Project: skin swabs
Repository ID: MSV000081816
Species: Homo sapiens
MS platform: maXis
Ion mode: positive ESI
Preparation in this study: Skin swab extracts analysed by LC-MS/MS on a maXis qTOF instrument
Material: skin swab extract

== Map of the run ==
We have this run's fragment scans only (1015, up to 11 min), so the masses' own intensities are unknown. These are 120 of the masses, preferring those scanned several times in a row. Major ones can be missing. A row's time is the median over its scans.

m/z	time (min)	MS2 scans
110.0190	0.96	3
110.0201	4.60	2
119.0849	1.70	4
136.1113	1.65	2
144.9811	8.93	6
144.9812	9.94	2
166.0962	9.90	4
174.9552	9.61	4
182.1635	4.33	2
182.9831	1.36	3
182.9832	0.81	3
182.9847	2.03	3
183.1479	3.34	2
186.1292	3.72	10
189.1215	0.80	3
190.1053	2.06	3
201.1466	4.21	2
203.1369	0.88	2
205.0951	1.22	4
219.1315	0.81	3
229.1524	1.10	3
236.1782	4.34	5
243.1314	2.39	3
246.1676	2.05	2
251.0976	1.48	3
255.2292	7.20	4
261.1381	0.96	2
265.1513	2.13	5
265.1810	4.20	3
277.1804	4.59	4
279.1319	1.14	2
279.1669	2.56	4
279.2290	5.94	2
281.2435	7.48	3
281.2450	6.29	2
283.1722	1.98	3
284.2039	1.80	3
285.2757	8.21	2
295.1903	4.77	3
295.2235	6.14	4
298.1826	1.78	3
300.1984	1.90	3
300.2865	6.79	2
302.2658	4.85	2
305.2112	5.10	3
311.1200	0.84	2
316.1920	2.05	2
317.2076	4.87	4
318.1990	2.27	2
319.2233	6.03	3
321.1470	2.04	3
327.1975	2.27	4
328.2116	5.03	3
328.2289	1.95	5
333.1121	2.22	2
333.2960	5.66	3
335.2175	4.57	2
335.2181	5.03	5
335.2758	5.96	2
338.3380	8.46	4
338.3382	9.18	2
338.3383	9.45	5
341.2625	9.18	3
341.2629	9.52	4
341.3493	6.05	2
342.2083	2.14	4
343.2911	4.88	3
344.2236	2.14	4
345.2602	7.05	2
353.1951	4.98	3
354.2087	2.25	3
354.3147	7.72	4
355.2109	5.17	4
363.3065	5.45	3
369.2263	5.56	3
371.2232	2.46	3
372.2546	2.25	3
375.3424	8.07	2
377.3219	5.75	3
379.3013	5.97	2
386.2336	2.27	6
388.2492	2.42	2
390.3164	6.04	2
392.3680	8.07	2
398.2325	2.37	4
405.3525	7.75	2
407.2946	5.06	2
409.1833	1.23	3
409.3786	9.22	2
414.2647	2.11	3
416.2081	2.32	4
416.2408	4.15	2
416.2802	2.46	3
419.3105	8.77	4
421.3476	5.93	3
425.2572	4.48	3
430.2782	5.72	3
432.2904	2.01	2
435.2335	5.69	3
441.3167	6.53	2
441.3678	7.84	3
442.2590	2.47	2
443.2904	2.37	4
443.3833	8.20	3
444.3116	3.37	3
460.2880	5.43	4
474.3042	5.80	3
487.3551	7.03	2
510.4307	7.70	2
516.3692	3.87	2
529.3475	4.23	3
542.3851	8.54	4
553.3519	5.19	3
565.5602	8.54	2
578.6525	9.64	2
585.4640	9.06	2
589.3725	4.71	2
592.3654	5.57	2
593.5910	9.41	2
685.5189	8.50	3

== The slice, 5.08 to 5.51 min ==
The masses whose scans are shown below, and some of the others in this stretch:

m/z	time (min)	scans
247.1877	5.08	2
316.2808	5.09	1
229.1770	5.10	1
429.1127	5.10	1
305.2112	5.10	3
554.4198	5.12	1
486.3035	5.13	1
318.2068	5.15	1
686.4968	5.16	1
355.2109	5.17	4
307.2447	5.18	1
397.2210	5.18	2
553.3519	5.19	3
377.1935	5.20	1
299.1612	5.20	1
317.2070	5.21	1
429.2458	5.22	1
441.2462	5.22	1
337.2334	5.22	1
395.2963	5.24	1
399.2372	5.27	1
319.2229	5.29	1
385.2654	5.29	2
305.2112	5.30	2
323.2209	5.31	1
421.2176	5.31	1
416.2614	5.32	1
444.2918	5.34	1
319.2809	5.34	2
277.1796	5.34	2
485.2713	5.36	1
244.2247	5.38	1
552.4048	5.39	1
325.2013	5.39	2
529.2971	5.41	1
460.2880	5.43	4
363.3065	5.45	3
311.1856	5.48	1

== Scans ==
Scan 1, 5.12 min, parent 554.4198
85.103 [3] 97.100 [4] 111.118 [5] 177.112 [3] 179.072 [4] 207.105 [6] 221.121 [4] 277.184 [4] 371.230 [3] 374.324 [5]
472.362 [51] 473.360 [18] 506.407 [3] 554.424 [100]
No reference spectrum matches. Formula candidates: C35H56NO4+, score 0.52. Under C35H56NO4+: peaks explained: 473.360 C30H49O4+, 472.362 C33H46NO+, 374.324 C21H44NO4+, 111.118 C8H15+.

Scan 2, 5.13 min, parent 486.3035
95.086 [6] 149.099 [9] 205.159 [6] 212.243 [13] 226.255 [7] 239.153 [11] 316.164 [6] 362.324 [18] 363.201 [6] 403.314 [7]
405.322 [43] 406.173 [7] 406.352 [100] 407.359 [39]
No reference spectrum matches. Formula: undetermined. By mass alone: 95.086 C7H11+.

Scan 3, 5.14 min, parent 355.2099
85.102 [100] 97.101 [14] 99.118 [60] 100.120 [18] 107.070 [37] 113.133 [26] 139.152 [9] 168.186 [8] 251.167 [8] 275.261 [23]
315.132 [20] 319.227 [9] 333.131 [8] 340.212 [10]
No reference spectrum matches. Formula candidates: C19H31O6+, score 0.31. By mass alone: 113.133 C8H17+, 99.118 C7H15+, 97.101 C7H13+, 85.102 C6H13+.

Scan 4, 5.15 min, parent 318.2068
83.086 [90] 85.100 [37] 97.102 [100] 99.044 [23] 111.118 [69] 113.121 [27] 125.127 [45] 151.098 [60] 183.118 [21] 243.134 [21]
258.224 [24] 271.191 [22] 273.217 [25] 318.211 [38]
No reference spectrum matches. Formula candidates: C19H28NO3+, score 0.74. If right, neutral C19H27NO3, [M+H]+. Under C19H28NO3+: peaks explained: 97.102 C7H13+, 83.086 C6H11+.

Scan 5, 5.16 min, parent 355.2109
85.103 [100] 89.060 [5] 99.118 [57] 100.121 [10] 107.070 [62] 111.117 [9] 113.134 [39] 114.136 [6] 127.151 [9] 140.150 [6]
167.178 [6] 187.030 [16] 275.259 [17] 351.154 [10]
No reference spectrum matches. Formula candidates: C19H31O6+, score 0.30. By mass alone: 167.178 C12H23+, 111.117 C8H15+, 99.118 C7H15+, 89.060 C4H9O2+, 85.103 C6H13+.

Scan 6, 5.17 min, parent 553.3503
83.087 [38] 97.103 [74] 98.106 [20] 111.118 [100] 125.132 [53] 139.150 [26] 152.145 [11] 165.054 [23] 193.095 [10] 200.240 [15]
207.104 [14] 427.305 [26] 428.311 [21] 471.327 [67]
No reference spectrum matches. Formula: undetermined. By mass alone: 139.150 C10H19+, 125.132 C9H17+, 111.118 C8H15+, 83.087 C6H11+.

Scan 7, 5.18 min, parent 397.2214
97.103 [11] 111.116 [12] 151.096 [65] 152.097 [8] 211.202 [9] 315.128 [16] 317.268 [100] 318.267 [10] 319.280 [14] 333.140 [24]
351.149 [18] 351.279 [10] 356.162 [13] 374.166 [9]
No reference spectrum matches. Formula: undetermined. Mass differences fit SO3 to 317.268. By mass alone: 111.116 C8H15+.

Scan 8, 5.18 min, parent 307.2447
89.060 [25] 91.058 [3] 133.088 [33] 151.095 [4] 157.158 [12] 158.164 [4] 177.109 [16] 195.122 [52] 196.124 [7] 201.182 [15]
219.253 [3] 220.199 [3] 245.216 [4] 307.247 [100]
Fragment formulas: 201.182 C12H25O2+, 195.122 C8H19O5+, 89.060 C4H9O2+. Likely formula C16H34O5 ([M+H]+, ion C16H35O5+). (p = 0.82). Class: Organooxygen compounds.
Structure candidates for C16H34O5 [M+H]+, most likely first: 0.47 CCCCCCCCOCCOCCOCCOCCO; 0.53 none of these

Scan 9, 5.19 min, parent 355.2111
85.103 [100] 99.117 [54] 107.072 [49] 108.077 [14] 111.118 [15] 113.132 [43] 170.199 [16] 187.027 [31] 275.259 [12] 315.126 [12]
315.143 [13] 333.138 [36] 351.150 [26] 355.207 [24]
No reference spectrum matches. Formula: undetermined. By mass alone: 113.132 C8H17+, 111.118 C8H15+, 99.117 C7H15+, 85.103 C6H13+.

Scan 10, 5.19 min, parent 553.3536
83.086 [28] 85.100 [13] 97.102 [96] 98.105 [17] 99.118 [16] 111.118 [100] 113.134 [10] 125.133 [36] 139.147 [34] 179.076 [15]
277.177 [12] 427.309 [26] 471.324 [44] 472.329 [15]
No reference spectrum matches. Formula: undetermined. By mass alone: 139.147 C10H19+, 125.133 C9H17+, 111.118 C8H15+, 97.102 C7H13+, 83.086 C6H11+.

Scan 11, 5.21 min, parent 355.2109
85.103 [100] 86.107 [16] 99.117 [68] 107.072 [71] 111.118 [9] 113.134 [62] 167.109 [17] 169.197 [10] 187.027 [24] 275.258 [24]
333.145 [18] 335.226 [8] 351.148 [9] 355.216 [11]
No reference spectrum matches. Formula: undetermined. By mass alone: 169.197 C12H25+, 111.118 C8H15+, 99.117 C7H15+, 85.103 C6H13+.

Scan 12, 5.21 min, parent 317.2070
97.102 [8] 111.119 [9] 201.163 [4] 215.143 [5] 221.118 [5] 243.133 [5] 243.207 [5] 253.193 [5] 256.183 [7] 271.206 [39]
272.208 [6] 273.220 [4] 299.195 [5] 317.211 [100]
Tentative composition C20H29O3+. A better scan would help confirm this. (p = 0.90).
Structure candidates, most likely first: 0.07 Gibberellin A12 aldehyde, C=C1CC23CC1CCC2C1(C)CCCC(C)(C(=O)O)C1C3C=O as [M+H]+; 0.03 C=CC1(C)CC(O)C2(CCC3C(C)(C(=O)O)CCCC3(C)C2=O)C1 as [M+H-H2O]+; 0.90 none of these

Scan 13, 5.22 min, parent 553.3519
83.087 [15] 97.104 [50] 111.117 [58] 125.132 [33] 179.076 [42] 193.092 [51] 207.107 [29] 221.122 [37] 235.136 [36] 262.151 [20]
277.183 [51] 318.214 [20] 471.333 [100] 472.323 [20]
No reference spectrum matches. Formula: undetermined. By mass alone: 125.132 C9H17+, 111.117 C8H15+, 83.087 C6H11+.

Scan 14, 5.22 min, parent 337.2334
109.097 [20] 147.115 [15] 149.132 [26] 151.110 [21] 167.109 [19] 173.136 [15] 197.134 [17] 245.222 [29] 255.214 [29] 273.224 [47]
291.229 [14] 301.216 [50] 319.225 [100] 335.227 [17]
The ion is C20H33O4+. A better scan would help confirm this. (p = 0.97)

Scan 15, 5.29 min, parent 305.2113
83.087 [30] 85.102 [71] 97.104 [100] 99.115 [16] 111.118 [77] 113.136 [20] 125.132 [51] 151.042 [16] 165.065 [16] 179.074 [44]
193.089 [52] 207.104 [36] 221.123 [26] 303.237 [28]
Tentative composition C19H29O3+. A better scan would help confirm this. Some main peaks are unassigned, so the spectrum may be mixed.

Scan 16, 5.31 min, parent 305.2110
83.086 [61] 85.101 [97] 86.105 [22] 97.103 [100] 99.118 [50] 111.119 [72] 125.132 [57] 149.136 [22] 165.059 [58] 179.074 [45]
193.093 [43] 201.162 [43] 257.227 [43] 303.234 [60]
Fragments: 201.162 C15H21+, 125.132 C9H17+, 99.118 C7H15+, 85.101 C6H13+, 83.086 C6H11+. Tentative composition C19H29O3+. Some main peaks are unassigned, so the spectrum may be mixed.

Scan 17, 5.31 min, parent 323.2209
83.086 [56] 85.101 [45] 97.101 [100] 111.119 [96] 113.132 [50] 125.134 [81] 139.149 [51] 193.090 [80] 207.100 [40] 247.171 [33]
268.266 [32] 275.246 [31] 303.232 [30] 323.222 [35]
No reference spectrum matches. Formula: undetermined. By mass alone: 139.149 C10H19+, 125.134 C9H17+, 113.132 C8H17+, 97.101 C7H13+, 83.086 C6H11+.

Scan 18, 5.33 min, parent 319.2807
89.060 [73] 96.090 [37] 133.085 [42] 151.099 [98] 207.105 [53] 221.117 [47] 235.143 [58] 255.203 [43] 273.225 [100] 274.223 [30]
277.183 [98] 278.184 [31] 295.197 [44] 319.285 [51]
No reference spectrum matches. Formula: undetermined. Mass differences fit C2H7N to 274.223. By mass alone: 89.060 C4H9O2+. Often a marker: 89.060 (polyethylene glycol unit); isomers are possible.

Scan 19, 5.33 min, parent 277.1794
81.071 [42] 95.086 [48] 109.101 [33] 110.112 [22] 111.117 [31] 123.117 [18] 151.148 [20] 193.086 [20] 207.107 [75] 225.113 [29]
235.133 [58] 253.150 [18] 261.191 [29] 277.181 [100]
Assigned product ions: 235.133 C14H19O3+, 95.086 C7H11+. Tentative composition C17H25O3+.

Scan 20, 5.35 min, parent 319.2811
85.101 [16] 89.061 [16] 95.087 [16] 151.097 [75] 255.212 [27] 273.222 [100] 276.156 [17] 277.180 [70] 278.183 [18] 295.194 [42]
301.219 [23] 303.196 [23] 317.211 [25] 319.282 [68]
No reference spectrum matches. Formula: undetermined. By mass alone: 89.061 C4H9O2+, 85.101 C6H13+. Often a marker: 89.061 (polyethylene glycol unit); isomers are possible.

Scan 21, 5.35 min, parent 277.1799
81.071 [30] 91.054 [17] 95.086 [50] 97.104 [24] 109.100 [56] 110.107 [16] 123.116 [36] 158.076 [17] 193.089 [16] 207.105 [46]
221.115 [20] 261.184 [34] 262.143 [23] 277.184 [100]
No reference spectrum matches. Formula: undetermined. Mass differences fit C4H8 to 221.115. By mass alone: 95.086 C7H11+, 81.071 C6H9+.

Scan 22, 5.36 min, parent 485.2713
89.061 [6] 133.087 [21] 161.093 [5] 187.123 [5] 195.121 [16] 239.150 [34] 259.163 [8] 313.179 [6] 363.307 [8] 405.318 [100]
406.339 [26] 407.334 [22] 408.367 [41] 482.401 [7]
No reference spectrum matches. Formula: undetermined. Mass differences fit SO3 to 405.318. By mass alone: 89.061 C4H9O2+.

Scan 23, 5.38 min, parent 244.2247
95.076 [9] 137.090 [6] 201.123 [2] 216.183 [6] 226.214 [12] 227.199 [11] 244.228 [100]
Tentative composition C14H30NO2+. A better scan would help confirm this. (p = 0.87).
Structure candidates for C14H29NO2 [M+H]+, most likely first: 0.34 N-lauroylethanolamine, CCCCCCCCCCCC(=O)NCCO; 0.08 2-aminoethyl dodecanoate, CCCCCCCCCCCC(=O)OCCN; 0.04 decyl 4-aminobutanoate, CCCCCCCCCCOC(=O)CCCN; 0.54 none of these

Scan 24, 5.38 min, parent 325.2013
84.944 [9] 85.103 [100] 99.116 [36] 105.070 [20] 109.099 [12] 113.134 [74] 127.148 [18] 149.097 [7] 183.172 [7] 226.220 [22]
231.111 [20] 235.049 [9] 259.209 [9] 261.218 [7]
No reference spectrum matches. Formula: undetermined. By mass alone: 127.148 C9H19+, 113.134 C8H17+, 99.116 C7H15+.

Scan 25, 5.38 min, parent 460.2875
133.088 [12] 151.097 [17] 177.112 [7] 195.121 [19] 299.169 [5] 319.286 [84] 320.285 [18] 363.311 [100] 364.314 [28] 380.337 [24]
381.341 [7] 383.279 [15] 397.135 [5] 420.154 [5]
Tentatively CCCCCCCCCCCCOCCOCCOCCOCCOS(=O)(=O)O or a related isomer (C20H42O8S, [M+NH4]+). A better scan would help confirm this. (p = 0.53)

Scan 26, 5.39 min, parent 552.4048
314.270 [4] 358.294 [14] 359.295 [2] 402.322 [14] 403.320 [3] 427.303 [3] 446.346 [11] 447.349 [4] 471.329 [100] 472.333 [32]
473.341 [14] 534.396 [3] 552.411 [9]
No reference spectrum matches. Formula candidates: C28H59NO7P+, score 0.58. If right, neutral C28H58NO7P, [M+H]+. Under C28H59NO7P+: assigned ions: 473.341 C26H50O5P+, 358.294 C20H40NO4+, 314.270 C18H36NO3+.

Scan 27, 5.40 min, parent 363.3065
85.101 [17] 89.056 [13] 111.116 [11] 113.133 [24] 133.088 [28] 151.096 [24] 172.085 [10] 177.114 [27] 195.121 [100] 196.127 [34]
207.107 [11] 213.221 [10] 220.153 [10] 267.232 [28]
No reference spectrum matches. Formula candidates: C20H43O5+, score 0.13. By mass alone: 113.133 C8H17+, 111.116 C8H15+, 85.101 C6H13+.

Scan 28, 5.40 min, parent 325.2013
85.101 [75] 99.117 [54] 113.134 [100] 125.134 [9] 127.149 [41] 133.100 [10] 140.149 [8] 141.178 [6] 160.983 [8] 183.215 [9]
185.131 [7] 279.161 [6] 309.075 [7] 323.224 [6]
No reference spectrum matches. Formula candidates: C18H29O5+, score 0.58; C19H25N4O+, score 0.12. If right, neutral C18H28O5, [M+H]+. Under C18H29O5+: assigned ions: 133.100 C10H13+, 127.149 C9H19+, 125.134 C9H17+, 113.134 C8H17+, 99.117 C7H15+, 85.101 C6H13+.

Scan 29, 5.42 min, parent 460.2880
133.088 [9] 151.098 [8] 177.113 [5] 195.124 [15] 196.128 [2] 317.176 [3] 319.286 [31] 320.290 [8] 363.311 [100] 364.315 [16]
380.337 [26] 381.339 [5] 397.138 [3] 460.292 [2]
Tentatively CCCCCCCCCCCCOCCOCCOCCOCCOS(=O)(=O)O or a related isomer (C20H42O8S, [M+NH4]+). A better scan would help confirm this. (p = 0.58)

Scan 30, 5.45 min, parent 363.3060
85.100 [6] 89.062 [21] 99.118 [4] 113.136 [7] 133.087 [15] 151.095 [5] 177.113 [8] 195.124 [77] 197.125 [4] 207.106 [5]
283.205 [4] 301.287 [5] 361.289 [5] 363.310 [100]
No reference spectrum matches. Formula candidates: C20H43O5+, score 0.11. By mass alone: 99.118 C7H15+, 85.100 C6H13+.

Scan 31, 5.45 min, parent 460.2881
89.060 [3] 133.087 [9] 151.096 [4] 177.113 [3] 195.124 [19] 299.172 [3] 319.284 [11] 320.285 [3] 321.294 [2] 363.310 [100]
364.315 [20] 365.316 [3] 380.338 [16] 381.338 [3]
Tentatively CCCCCCCCCCCCOCCOCCOCCOCCOS(=O)(=O)O or a related isomer (C20H42O8S, [M+NH4]+). (p = 0.64) Class: Organic sulfuric acids and derivatives.

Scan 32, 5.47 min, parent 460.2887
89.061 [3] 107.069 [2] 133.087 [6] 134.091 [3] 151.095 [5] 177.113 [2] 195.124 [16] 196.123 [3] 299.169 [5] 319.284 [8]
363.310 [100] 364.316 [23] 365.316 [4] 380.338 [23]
Peaks explained: 363.310 C20H43O5+, 319.284 C18H39O4+, 195.124 C8H19O5+, 133.087 C6H13O3+. Tentatively CCCCCCCCCCCCOCCOCCOCCOCCOS(=O)(=O)O or a related isomer (C20H42O8S, [M+NH4]+). (p = 0.64)

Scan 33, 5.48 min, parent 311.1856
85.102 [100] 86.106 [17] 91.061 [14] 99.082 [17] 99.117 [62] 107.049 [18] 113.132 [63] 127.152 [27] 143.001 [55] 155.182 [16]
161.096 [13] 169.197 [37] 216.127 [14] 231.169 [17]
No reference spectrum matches. Formula: undetermined. By mass alone: 169.197 C12H25+, 113.132 C8H17+, 99.117 C7H15+, 85.102 C6H13+.

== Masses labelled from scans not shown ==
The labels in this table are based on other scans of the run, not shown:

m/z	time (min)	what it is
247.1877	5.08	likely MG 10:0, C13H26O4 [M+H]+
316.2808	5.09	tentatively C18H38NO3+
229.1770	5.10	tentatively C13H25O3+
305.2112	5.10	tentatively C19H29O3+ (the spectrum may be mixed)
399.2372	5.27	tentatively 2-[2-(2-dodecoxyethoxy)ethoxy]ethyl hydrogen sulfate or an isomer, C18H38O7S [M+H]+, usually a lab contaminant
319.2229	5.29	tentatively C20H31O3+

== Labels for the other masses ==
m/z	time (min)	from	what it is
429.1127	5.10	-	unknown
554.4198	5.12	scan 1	unknown
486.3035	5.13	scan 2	unknown
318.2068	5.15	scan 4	unknown
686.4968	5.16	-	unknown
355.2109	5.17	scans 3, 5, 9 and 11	unknown
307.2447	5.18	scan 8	probably C16H34O5 [M+H]+
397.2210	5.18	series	probably a PEG-type polymer or detergent, one of a series with steps of C2H4O
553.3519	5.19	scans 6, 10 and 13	unknown
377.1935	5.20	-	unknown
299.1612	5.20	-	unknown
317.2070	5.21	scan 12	tentatively C20H29O3+
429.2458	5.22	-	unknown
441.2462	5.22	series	probably a PEG-type polymer or detergent, one of a series with steps of C2H4O
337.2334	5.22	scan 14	probably C20H33O4+
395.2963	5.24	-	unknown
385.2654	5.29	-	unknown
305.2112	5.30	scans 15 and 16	tentatively C19H29O3+ (the spectrum may be mixed)
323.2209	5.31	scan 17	unknown
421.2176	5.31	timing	probably [M+Na]+ of the molecule that gives 399.2372 (C18H38O7S), usually a lab contaminant
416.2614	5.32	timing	probably [M+NH4]+ of the molecule that gives 399.2372 (C18H38O7S), usually a lab contaminant
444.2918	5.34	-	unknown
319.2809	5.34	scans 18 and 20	unknown
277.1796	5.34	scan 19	tentatively C17H25O3+
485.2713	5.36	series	probably a PEG-type polymer or detergent, one of a series with steps of C2H4O
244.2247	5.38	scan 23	tentatively C14H30NO2+
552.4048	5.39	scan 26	unknown
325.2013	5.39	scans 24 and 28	unknown
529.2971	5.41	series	probably a PEG-type polymer or detergent, one of a series with steps of C2H4O
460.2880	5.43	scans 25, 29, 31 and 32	tentatively CCCCCCCCCCCCOCCOCCOCCOCCOS(=O)(=O)O or an isomer, C20H42O8S [M+NH4]+, usually a lab contaminant
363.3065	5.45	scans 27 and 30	unknown
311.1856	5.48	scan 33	unknown

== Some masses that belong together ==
- At 5.27 min, 3 masses probably come from one molecule, tentatively 2-[2-(2-dodecoxyethoxy)ethoxy]ethyl hydrogen sulfate or an isomer (C18H38O7S), usually a lab contaminant: 399.2372 [M+H]+, 421.2176 [M+Na]+ and 416.2614 [M+NH4]+.